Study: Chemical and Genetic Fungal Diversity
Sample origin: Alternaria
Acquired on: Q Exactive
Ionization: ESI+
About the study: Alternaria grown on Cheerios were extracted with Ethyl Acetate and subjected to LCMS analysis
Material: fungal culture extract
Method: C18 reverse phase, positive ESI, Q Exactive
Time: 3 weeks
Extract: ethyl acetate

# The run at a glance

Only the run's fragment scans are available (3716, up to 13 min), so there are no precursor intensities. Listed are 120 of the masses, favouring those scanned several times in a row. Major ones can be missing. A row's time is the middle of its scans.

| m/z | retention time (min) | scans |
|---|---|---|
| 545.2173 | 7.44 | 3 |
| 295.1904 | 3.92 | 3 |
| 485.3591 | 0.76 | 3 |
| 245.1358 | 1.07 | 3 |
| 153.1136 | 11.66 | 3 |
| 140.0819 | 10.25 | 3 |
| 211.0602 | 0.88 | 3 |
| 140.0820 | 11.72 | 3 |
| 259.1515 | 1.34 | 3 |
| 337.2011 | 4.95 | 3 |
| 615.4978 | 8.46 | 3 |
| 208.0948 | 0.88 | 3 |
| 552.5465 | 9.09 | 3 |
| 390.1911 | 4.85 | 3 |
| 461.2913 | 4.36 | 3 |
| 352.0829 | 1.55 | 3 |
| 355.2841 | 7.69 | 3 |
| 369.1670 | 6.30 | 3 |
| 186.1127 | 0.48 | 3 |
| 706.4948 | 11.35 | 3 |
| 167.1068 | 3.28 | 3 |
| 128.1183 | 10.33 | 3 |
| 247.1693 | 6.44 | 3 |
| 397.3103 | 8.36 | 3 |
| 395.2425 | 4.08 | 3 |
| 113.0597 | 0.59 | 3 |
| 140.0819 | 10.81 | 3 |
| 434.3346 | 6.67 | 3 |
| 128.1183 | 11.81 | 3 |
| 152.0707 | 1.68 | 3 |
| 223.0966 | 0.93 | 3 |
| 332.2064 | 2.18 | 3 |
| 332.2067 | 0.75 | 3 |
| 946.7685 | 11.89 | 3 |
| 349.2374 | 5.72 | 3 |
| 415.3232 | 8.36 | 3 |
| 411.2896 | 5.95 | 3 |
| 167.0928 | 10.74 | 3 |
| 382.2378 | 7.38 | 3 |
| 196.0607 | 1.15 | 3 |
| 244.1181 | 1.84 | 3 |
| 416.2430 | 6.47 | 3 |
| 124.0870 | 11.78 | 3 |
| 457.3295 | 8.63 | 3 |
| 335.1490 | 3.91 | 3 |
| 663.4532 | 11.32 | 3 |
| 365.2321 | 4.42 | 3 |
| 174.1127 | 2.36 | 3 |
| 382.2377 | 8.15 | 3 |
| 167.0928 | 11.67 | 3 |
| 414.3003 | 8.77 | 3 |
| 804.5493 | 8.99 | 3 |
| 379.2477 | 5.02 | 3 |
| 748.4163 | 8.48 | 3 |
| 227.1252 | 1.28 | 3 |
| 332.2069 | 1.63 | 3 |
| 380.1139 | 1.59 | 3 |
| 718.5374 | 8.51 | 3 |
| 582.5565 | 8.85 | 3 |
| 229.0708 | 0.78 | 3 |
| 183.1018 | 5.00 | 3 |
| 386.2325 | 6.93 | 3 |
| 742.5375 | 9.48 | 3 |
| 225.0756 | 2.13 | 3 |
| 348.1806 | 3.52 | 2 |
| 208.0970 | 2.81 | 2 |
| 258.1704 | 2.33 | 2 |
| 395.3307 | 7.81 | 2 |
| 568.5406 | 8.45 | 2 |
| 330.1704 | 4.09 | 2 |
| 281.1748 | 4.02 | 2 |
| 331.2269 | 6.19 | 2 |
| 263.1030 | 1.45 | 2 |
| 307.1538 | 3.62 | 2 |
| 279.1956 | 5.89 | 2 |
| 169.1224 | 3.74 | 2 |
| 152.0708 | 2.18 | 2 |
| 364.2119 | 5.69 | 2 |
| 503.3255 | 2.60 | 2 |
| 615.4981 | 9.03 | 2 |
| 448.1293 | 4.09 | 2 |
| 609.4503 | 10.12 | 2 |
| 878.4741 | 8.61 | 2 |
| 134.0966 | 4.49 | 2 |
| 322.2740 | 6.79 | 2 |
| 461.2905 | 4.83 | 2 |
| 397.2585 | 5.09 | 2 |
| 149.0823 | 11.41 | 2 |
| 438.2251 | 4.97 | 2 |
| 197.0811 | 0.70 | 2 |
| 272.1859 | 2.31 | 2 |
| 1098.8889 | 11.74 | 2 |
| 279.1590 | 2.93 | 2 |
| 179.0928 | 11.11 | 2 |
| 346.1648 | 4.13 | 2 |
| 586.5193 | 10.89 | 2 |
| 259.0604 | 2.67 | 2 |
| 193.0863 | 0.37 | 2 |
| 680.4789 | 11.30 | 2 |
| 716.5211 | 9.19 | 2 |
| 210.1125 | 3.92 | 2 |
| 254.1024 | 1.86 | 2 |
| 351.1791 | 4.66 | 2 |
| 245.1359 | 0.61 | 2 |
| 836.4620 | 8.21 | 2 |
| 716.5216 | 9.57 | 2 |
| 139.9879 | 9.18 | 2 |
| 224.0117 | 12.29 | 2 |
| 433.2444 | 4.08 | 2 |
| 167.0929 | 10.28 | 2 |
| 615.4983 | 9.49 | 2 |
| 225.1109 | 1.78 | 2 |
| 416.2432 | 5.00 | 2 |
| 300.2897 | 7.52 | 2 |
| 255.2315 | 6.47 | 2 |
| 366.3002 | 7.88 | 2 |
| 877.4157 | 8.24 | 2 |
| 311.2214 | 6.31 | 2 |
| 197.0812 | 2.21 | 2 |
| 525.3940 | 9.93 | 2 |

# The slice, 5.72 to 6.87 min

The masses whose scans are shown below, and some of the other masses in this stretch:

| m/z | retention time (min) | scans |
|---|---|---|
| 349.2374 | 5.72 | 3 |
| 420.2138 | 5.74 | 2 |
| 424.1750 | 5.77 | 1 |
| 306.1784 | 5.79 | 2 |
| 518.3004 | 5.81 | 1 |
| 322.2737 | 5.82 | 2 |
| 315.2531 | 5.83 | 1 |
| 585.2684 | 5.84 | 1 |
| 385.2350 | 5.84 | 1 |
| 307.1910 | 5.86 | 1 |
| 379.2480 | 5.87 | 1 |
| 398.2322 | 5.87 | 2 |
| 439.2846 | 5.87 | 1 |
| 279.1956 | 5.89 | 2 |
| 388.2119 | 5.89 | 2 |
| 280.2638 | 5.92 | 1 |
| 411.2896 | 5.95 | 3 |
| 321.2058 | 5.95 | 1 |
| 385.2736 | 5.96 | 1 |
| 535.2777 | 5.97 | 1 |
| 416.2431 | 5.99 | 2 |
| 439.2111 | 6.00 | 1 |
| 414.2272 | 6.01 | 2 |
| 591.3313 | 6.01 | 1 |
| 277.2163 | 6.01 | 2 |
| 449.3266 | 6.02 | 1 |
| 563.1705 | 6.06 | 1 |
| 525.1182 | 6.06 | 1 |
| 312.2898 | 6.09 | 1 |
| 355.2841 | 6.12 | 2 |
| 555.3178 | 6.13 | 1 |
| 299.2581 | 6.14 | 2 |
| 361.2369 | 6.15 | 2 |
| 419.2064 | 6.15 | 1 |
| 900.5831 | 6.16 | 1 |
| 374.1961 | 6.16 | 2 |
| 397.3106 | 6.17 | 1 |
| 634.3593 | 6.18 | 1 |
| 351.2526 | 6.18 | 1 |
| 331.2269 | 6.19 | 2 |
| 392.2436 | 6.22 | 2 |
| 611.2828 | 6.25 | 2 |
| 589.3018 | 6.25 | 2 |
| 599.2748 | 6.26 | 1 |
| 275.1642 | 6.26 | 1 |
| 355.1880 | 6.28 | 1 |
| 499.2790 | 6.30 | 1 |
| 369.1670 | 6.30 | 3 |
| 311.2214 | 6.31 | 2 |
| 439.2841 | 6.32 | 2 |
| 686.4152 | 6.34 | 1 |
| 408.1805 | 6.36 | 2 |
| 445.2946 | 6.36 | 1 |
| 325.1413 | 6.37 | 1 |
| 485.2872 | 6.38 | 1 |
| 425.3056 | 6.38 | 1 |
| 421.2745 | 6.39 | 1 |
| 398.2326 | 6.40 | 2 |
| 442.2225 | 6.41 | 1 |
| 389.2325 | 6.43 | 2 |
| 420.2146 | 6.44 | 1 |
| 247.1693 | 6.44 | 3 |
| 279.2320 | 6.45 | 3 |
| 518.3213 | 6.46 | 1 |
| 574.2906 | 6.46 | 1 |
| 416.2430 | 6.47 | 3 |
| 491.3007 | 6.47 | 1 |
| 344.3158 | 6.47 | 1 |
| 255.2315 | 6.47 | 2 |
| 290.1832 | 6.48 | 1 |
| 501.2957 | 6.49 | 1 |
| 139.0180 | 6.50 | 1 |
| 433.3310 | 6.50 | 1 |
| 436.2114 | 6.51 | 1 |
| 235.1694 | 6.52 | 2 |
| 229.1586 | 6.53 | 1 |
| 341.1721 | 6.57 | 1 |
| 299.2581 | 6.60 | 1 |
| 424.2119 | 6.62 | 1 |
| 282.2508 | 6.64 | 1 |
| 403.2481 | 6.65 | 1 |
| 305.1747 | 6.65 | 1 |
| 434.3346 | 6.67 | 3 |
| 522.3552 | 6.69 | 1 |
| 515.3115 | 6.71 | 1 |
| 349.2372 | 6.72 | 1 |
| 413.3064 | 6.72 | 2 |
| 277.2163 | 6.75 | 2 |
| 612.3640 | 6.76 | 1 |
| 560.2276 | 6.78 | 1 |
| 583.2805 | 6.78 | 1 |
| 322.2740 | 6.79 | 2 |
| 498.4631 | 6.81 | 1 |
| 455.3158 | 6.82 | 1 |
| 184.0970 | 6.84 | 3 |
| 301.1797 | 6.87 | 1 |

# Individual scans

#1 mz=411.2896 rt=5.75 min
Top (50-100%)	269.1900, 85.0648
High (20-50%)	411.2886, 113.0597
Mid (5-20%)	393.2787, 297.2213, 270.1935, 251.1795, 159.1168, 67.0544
The ion is C27H39O3+. Estimated probability 1.00.
Fragment ions:
- 67.0544 C5H7+
- 85.0648 C5H9O+
- 113.0597 C6H9O2+
- 159.1168 C12H15+
- 251.1795 C19H23+
- 269.1900 C19H25O+
- 297.2213 C21H29O+
- 393.2787 C27H37O2+
- 411.2886 precursor

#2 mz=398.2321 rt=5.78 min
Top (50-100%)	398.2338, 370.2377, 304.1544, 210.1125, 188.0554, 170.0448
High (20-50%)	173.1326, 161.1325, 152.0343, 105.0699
Tentative composition C24H32NO4+. Estimated probability 0.67.
Fragment ions:
- 105.0699 C8H9+
- 152.0343 C7H6NO3+
- 161.1325 C12H17+
- 170.0448 C7H8NO4+
- 173.1326 C13H17+
- 210.1125 C11H16NO3+
- 304.1544 C17H22NO4+
- 370.2377 C23H32NO3+
- 398.2338 precursor

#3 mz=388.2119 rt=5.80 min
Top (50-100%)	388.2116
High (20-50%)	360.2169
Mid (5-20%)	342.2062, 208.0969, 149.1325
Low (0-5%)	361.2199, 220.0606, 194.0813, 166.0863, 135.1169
The ion is C22H30NO5+. Estimated probability 1.00.
Fragment ions:
- 135.1169 C10H15+
- 149.1325 C11H17+
- 166.0863 C9H12NO2+
- 194.0813 C10H12NO3+
- 208.0969 C11H14NO3+
- 220.0606 C11H10NO4+
- 342.2062 C21H28NO3+
- 360.2169 C21H30NO4+
- 388.2116 precursor

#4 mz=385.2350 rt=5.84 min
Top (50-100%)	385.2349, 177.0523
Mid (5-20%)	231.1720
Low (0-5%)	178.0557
C22H34NaO4+; most likely C22H34O4 as [M+Na]+. No structure assigned. Estimated probability 0.96. Class: Prenol lipids.
Possible structures for C22H34O4 [M+Na]+ (probability):
- Bicycloalternarene 5, COC1CCC(=O)C(CC2C(C(C)=CCC=C(C)C)CCC2(C)O)=C1O, p=7%
- Tricycloalternarene 11b, COC1CCC2=C(CC3C(C(C)CCCC(C)CO)=CCC3(C)O2)C1=O, p=5%
- Tricycloalternarene 11a, COC1CCC(=O)C2=C1OC1(C)CC=C(C(C)CCCC(C)CO)C1C2, p=3%
- not listed, p=85%
Fragment ions:
- 177.0523 C8H10NaO3+
- 231.1720 C14H24NaO+
- 385.2349 precursor

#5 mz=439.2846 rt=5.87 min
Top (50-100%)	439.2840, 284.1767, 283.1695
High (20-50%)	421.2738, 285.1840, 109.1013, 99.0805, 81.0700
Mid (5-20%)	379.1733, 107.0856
The ion is C28H39O4+. Estimated probability 0.99.
Fragment ions:
- 81.0700 C6H9+
- 99.0805 C6H11O+
- 107.0856 C8H11+
- 109.1013 C8H13+
- 283.1695 C19H23O2+
- 284.1767 C19H24O2+•
- 421.2738 C28H37O3+
- 439.2840 precursor

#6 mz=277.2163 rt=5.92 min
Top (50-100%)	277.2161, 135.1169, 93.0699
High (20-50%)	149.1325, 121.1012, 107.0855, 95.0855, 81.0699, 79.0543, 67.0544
The ion is C18H29O2+. Estimated probability 1.00.
Fragment ions:
- 67.0544 C5H7+
- 79.0543 C6H7+
- 81.0699 C6H9+
- 93.0699 C7H9+
- 95.0855 C7H11+
- 107.0855 C8H11+
- 135.1169 C10H15+
- 149.1325 C11H17+
- 277.2161 precursor

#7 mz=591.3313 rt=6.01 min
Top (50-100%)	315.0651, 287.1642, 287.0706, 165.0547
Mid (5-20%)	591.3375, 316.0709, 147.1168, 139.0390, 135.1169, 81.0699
Low-mass fragments fit 139.0390 C7H7O3+, 135.1169 C10H15+, 81.0699 C6H9+.

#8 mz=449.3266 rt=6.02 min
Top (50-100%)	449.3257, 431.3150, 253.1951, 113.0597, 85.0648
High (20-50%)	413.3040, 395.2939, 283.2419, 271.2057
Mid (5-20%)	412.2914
Tentative composition C27H45O5+. Estimated probability 0.59.
Fragment ions:
- 85.0648 C5H9O+
- 113.0597 C6H9O2+
- 271.2057 C19H27O+
- 283.2419 C21H31+
- 395.2939 C27H39O2+
- 413.3040 C27H41O3+
- 431.3150 C27H43O4+
- 449.3257 precursor

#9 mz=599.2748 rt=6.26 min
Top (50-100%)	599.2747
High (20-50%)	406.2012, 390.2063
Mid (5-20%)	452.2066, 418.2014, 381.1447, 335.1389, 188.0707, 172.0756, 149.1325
Low-mass fragments fit 149.1325 C11H17+. Candidate ion formulas, none certain: C27H43N4O9S+, score 0.36; C35H39N2O7+, score 0.13.

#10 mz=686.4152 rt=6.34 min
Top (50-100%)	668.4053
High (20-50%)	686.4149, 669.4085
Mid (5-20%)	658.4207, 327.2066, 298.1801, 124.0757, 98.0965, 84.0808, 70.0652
Neutral losses: H2O to 668.4053, CO to 658.4207. Low-mass fragments fit 124.0757 C7H10NO+, 98.0965 C6H12N+, 84.0808 C5H10N+, 70.0652 C4H8N+. Possible markers: 70.0652 (proline immonium). Candidate ion formulas, none certain: C41H56N3O6+, score 0.20.

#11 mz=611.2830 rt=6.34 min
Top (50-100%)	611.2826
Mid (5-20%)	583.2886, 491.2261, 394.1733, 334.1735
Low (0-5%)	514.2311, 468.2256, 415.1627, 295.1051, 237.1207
Tentative composition C33H40N4NaO6+. Estimated probability 0.58.
Possible structures for C33H40N4O6 [M+Na]+ (probability):
- CC(C)C1NC(=O)C2CCCN2C(=O)C(Cc2ccccc2)NC(=O)C(Cc2ccccc2)OC(=O)C2CCCN2C1=O (in silico), p=13%
- not listed, p=87%
Fragment ions:
- 237.1207 C10H18N2NaO3+
- 295.1051 C15H16N2NaO3+
- 334.1735 C15H25N3NaO4+
- 394.1733 C20H25N3NaO4+
- 468.2256 C27H31N3NaO3+
- 491.2261 C25H32N4NaO5+
- 514.2311 C28H33N3NaO5+
- 583.2886 C32H40N4NaO5+
- 611.2826 precursor

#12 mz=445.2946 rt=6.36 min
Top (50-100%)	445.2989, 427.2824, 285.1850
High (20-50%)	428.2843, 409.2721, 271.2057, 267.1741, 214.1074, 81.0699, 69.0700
Low-mass fragments fit 81.0699 C6H9+, 69.0700 C5H9+.

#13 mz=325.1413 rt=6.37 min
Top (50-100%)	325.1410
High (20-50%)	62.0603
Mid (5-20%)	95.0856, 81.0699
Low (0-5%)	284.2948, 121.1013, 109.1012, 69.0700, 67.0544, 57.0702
C18H22NaO4+; most likely C18H22O4 as [M+Na]+. No structure assigned. This ion alone may not settle the call. Estimated probability 0.86.
Fragment ions:
- 57.0702 C4H9+
- 67.0544 C5H7+
- 69.0700 C5H9+
- 81.0699 C6H9+
- 95.0856 C7H11+
- 109.1012 C8H13+
- 325.1410 precursor

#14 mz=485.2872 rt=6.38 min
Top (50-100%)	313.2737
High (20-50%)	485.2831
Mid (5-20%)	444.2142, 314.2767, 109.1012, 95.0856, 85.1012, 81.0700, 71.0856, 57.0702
Likely the lipid LPG 16:0 (C22H45O9P, [M+H]+). Estimated probability 0.80.
Fragment ions:
- 57.0702 C4H9+
- 71.0856 C5H11+
- 81.0700 C6H9+
- 85.1012 C6H13+
- 95.0856 C7H11+
- 109.1012 C8H13+
- 313.2737 C19H37O3+
- 485.2831 precursor

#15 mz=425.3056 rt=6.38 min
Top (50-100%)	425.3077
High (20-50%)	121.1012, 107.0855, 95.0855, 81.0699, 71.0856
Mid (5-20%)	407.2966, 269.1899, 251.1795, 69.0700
Tentative composition C28H41O3+. A better scan would help confirm this. Estimated probability 0.81.
Fragment ions:
- 69.0700 C5H9+
- 71.0856 C5H11+
- 81.0699 C6H9+
- 95.0855 C7H11+
- 107.0855 C8H11+
- 251.1795 C19H23+
- 269.1899 C19H25O+
- 425.3077 precursor

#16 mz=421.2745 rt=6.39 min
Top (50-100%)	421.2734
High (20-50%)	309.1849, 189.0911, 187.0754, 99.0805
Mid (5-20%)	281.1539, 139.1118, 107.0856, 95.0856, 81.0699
The ion is C28H37O3+. A better scan would help confirm this. Estimated probability 0.94.
Fragment ions:
- 81.0699 C6H9+
- 95.0856 C7H11+
- 99.0805 C6H11O+
- 107.0856 C8H11+
- 139.1118 C9H15O+
- 187.0754 C12H11O2+
- 189.0911 C12H13O2+
- 281.1539 C19H21O2+
- 309.1849 C21H25O2+
- 421.2734 precursor

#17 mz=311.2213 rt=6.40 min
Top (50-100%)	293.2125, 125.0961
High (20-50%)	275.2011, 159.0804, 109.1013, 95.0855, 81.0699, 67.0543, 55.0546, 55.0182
The ion is C18H31O4+. Estimated probability 1.00.
Fragment ions:
- 55.0182 C3H3O+
- 55.0546 C4H7+
- 67.0543 C5H7+
- 81.0699 C6H9+
- 95.0855 C7H11+
- 109.1013 C8H13+
- 125.0961 C8H13O+
- 159.0804 C11H11O+
- 275.2011 C18H27O2+

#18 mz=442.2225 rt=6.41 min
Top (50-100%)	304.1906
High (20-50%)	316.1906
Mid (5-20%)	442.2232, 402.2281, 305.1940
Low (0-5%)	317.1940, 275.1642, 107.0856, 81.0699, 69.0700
Tentative composition C25H32NO6+. Estimated probability 0.65.
Fragment ions:
- 275.1642 C17H23O3+
- 304.1906 C18H26NO3+
- 316.1906 C19H26NO3+
- 442.2232 precursor

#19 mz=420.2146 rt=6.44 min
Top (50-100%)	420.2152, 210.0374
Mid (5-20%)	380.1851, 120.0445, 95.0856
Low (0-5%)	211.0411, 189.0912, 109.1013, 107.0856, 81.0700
Tentative composition C24H31NNaO4+. Possibly formed in the source. Much of the strong signal is not assigned to this ion.

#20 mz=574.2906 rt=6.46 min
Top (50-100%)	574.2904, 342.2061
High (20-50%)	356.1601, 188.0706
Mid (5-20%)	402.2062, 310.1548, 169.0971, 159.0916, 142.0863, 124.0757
Low-mass fragments fit 169.0971 C8H13N2O2+, 159.0916 C10H11N2+, 142.0863 C7H12NO2+, 124.0757 C7H10NO+. Candidate ion formulas, none certain: C33H40N3O6+, score 0.24.

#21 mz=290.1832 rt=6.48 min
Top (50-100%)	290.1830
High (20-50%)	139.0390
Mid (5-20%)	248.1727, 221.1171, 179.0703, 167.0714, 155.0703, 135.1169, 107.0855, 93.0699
Neutral losses: C2H2O to 248.1727. Low-mass fragments fit 135.1169 C10H15+, 107.0855 C8H11+, 93.0699 C7H9+.

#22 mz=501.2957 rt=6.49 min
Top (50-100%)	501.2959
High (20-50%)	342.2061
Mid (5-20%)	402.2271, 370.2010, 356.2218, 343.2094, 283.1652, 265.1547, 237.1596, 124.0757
The ion is C24H47NaO7P+. This ion alone may not settle the call.

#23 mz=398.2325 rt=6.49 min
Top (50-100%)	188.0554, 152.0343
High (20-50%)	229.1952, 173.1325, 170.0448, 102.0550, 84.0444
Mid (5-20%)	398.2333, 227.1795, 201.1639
C24H32NO4+; most likely C24H31NO4 as [M+H]+. No structure assigned. Estimated probability 0.94.
Possible structures for C24H31NO4 [M+H]+ (probability):
- Altercrasin E, CC=CC1C=C2C=CC3CC(C)CCC3C2(C)C(=O)C12C(=O)NC(C(C)O)C2=O, p=15%
- CC=CC=CC1C=CC2CC(C)C=CC2C1(C)C(O)=C1C(=O)NC(C(C)O)C1=O (in silico), p=10%
- not listed, p=75%
Fragment ions:
- 84.0444 C4H6NO+
- 102.0550 C4H8NO2+
- 152.0343 C7H6NO3+
- 170.0448 C7H8NO4+
- 173.1325 C13H17+
- 201.1639 C15H21+
- 227.1795 C17H23+
- 229.1952 C17H25+
- 398.2333 precursor

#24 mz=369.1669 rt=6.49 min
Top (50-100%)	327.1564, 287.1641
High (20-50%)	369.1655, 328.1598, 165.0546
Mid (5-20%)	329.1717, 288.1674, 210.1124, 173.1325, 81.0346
Tentative composition C20H26NaO5+. A better scan would help confirm this. Estimated probability 0.79.
Fragment ions:
- 165.0546 C9H9O3+
- 173.1325 C13H17+
- 287.1641 C18H23O3+
- 327.1564 C18H24NaO4+
- 369.1655 precursor

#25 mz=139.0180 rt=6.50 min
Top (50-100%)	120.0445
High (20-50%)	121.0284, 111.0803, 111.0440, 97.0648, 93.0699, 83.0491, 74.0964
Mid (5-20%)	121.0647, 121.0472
Reads as calcium adduct ion (CaC4H7N2O+). A better scan would help confirm this. Estimated probability 0.77.

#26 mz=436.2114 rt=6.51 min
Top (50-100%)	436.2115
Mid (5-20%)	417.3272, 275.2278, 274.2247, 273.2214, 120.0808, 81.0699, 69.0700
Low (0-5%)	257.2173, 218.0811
Low-mass fragments fit 120.0808 C8H10N+, 81.0699 C6H9+, 69.0700 C5H9+. Possible markers: 120.0808 (phenylalanine immonium).

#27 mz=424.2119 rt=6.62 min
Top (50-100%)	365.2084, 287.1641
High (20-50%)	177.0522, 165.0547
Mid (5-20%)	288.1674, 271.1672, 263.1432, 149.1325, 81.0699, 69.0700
Tentative composition C25H30NO5+. Estimated probability 0.87.
Fragment ions:
- 69.0700 C5H9+
- 81.0699 C6H9+
- 149.1325 C11H17+
- 165.0547 C9H9O3+
- 263.1432 C19H19O+
- 287.1641 C18H23O3+

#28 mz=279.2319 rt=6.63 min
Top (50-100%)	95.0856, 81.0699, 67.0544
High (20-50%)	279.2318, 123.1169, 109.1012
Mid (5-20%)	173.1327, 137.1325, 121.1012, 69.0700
The ion is C18H31O2+. Estimated probability 1.00. Class: Fatty Acyls.
Fragment ions:
- 67.0544 C5H7+
- 69.0700 C5H9+
- 81.0699 C6H9+
- 95.0856 C7H11+
- 109.1012 C8H13+
- 123.1169 C9H15+
- 137.1325 C10H17+
- 279.2318 precursor

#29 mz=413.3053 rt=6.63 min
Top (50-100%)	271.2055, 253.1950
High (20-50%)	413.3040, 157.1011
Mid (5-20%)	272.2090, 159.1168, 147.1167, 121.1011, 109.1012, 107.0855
The ion is C27H41O3+. Estimated probability 0.99. Class: Steroids and steroid derivatives.
Fragment ions:
- 107.0855 C8H11+
- 109.1012 C8H13+
- 157.1011 C12H13+
- 159.1168 C12H15+
- 253.1950 C19H25+
- 271.2055 C19H27O+
- 413.3040 precursor

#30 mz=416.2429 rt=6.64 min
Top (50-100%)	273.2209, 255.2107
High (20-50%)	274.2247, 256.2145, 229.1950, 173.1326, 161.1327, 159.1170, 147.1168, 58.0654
C24H34NO5+; most likely C24H33NO5 as [M+H]+. No structure assigned. Estimated probability 0.80.
Fragment ions:
- 58.0654 C3H8N+
- 159.1170 C12H15+
- 161.1327 C12H17+
- 173.1326 C13H17+
- 229.1950 C17H25+
- 255.2107 C19H27+
- 273.2209 C19H29O+

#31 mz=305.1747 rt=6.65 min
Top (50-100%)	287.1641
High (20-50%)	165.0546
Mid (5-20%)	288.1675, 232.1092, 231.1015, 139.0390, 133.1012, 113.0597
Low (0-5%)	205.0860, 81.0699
The ion is C18H25O4+. Estimated probability 1.00.
Fragment ions:
- 113.0597 C6H9O2+
- 139.0390 C7H7O3+
- 165.0546 C9H9O3+
- 205.0860 C12H13O3+
- 231.1015 C14H15O3+
- 287.1641 C18H23O3+

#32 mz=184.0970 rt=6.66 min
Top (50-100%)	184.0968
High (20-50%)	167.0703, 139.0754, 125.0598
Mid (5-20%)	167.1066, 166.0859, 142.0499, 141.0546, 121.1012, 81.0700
C9H14NO3+; most likely C9H13NO3 as [M+H]+. No structure assigned. Estimated probability 0.92.
Possible structures for C9H13NO3 [M+H]+ (probability):
- 3-Aipta, CC(=O)C1=C(O)C(C(C)C)NC1=O, p=20%
- not listed, p=80%
Fragment ions:
- 81.0700 C6H9+
- 125.0598 C7H9O2+
- 139.0754 C8H11O2+
- 141.0546 C7H9O3+
- 142.0499 C6H8NO3+
- 166.0859 C9H12NO2+
- 167.0703 C9H11O3+
- 184.0968 precursor

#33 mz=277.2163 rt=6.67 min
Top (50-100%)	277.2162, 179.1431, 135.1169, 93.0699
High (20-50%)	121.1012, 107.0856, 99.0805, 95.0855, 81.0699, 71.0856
The ion is C18H29O2+. Possibly formed in the source. Estimated probability 1.00.
Fragment ions:
- 71.0856 C5H11+
- 81.0699 C6H9+
- 93.0699 C7H9+
- 95.0855 C7H11+
- 99.0805 C6H11O+
- 107.0856 C8H11+
- 135.1169 C10H15+
- 179.1431 C12H19O+
- 277.2162 precursor

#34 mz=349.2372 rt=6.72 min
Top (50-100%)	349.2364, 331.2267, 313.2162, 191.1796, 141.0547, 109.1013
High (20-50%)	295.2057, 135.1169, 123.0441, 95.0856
The ion is C21H33O4+. Estimated probability 1.00. Class: Prenol lipids.
Fragment ions:
- 95.0856 C7H11+
- 109.1013 C8H13+
- 123.0441 C7H7O2+
- 135.1169 C10H15+
- 141.0547 C7H9O3+
- 191.1796 C14H23+
- 295.2057 C21H27O+
- 313.2162 C21H29O2+
- 331.2267 C21H31O3+
- 349.2364 precursor

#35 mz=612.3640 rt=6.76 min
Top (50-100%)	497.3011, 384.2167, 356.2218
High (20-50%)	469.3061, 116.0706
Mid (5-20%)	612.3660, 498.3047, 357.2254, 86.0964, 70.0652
Low-mass fragments fit 116.0706 C5H10NO2+, 86.0964 C5H12N+, 70.0652 C4H8N+. Candidate ion formulas, none certain: C34H50N3O7+, score 0.46.

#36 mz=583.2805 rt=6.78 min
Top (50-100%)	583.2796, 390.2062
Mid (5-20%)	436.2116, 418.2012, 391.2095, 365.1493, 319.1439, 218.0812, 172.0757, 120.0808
C35H39N2O6+; most likely C35H38N2O6 as [M+H]+. No structure assigned. Estimated probability 0.85. Class: Carboxylic acids and derivatives.
Fragment ions:
- 120.0808 C8H10N+
- 172.0757 C11H10NO+
- 218.0812 C12H12NO3+
- 319.1439 C20H19N2O2+
- 365.1493 C21H21N2O4+
- 390.2062 C25H28NO3+
- 418.2012 C26H28NO4+
- 436.2116 C26H30NO5+
- 583.2796 precursor

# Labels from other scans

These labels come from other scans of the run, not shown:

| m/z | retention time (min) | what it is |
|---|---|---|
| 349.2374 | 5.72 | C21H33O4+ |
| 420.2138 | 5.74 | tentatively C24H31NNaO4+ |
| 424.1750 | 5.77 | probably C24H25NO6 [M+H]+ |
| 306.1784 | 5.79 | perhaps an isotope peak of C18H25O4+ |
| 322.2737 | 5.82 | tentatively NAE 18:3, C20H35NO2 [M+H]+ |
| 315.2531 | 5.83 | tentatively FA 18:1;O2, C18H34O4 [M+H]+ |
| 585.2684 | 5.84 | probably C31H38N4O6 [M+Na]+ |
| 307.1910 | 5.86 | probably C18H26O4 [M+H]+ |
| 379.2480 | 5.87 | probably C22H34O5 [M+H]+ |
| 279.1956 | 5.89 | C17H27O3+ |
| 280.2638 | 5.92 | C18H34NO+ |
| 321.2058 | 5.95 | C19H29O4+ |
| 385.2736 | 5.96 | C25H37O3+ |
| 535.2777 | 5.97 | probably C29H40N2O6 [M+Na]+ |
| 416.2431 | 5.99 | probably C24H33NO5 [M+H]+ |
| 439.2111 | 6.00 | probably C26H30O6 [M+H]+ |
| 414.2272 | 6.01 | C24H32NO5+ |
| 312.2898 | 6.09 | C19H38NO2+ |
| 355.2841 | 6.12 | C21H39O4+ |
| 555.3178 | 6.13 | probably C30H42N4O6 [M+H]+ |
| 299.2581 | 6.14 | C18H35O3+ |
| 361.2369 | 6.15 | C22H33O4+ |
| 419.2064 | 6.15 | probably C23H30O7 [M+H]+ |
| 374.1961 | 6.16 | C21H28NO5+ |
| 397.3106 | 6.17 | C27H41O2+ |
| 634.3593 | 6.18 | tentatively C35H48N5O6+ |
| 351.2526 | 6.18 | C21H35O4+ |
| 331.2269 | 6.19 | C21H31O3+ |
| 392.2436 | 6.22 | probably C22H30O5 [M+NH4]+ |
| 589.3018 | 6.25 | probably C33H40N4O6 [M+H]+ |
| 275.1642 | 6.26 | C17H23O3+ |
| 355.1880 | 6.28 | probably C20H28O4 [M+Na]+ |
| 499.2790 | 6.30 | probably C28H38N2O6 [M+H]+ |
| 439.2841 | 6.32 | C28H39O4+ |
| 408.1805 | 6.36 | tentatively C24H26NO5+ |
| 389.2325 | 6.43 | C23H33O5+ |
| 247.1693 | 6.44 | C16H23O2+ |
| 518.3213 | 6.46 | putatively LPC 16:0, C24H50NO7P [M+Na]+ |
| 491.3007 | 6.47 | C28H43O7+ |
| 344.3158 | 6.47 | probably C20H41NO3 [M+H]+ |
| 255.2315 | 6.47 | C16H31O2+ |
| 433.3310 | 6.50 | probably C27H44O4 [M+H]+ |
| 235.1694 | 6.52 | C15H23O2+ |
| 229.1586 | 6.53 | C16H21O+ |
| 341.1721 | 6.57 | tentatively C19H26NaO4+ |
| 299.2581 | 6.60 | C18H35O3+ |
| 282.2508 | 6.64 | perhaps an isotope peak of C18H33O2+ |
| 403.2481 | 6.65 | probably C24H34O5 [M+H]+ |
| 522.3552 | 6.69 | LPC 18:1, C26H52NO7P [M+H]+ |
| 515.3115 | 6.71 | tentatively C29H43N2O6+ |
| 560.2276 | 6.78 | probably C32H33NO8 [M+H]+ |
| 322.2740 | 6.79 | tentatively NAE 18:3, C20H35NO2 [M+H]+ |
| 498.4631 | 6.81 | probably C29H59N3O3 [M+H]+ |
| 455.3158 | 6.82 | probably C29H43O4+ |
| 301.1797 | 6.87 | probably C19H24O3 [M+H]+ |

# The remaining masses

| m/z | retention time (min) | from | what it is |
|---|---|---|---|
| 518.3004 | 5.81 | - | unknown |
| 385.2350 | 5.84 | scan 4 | probably C22H34O4 [M+Na]+ |
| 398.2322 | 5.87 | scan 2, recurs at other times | tentatively C24H32NO4+ (perhaps background, or a peak's tail) |
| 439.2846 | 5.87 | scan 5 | C28H39O4+ |
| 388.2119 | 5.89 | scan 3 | C22H30NO5+ |
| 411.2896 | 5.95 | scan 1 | C27H39O3+ |
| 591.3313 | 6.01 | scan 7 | unknown |
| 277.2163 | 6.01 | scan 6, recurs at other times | C18H29O2+ (perhaps background, or a peak's tail) |
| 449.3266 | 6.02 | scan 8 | tentatively C27H45O5+ |
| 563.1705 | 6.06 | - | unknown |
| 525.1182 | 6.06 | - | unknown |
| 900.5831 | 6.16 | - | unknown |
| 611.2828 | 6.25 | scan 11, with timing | probably [M+Na]+ of the molecule that gives 589.3018 (C33H40N4O6) |
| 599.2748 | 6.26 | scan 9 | unknown |
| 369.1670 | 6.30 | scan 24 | tentatively C20H26NaO5+ |
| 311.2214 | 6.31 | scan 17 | C18H31O4+ |
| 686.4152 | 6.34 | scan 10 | unknown |
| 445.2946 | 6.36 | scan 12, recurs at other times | unknown (perhaps background, or a peak's tail) |
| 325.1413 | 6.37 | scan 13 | probably C18H22O4 [M+Na]+ |
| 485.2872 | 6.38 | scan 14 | likely LPG 16:0, C22H45O9P [M+H]+ |
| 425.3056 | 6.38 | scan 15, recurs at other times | tentatively C28H41O3+ (perhaps background, or a peak's tail) |
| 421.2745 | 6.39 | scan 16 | probably C28H37O3+ |
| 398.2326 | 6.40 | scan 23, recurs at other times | probably C24H31NO4 [M+H]+ (perhaps background, or a peak's tail) |
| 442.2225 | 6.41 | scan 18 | tentatively C25H32NO6+ |
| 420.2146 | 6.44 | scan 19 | tentatively C24H31NNaO4+ (the spectrum may be mixed) |
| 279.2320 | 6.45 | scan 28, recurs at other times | C18H31O2+ (perhaps background, or a peak's tail) |
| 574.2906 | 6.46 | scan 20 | unknown |
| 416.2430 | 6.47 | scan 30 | probably C24H33NO5 [M+H]+ |
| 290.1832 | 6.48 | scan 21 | unknown |
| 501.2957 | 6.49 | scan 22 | probably C24H47NaO7P+ |
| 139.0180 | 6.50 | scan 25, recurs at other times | probably a calcium adduct ion (perhaps background, or a peak's tail) |
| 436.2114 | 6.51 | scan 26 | unknown |
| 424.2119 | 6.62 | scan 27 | tentatively C25H30NO5+ |
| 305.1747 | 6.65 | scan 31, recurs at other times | C18H25O4+ (perhaps background, or a peak's tail) |
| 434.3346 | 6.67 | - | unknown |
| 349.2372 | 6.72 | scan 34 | C21H33O4+ |
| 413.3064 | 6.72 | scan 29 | C27H41O3+ |
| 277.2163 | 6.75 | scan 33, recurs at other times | C18H29O2+ (perhaps background, or a peak's tail) |
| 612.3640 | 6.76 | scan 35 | unknown |
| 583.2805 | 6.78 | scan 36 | probably C35H38N2O6 [M+H]+ |
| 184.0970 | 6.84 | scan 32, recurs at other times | probably C9H13NO3 [M+H]+ (perhaps background, or a peak's tail) |

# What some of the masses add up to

- At 6.25 min, 2 masses probably come from one molecule, C33H40N4O6: 589.3018 [M+H]+ and 611.2828 [M+Na]+.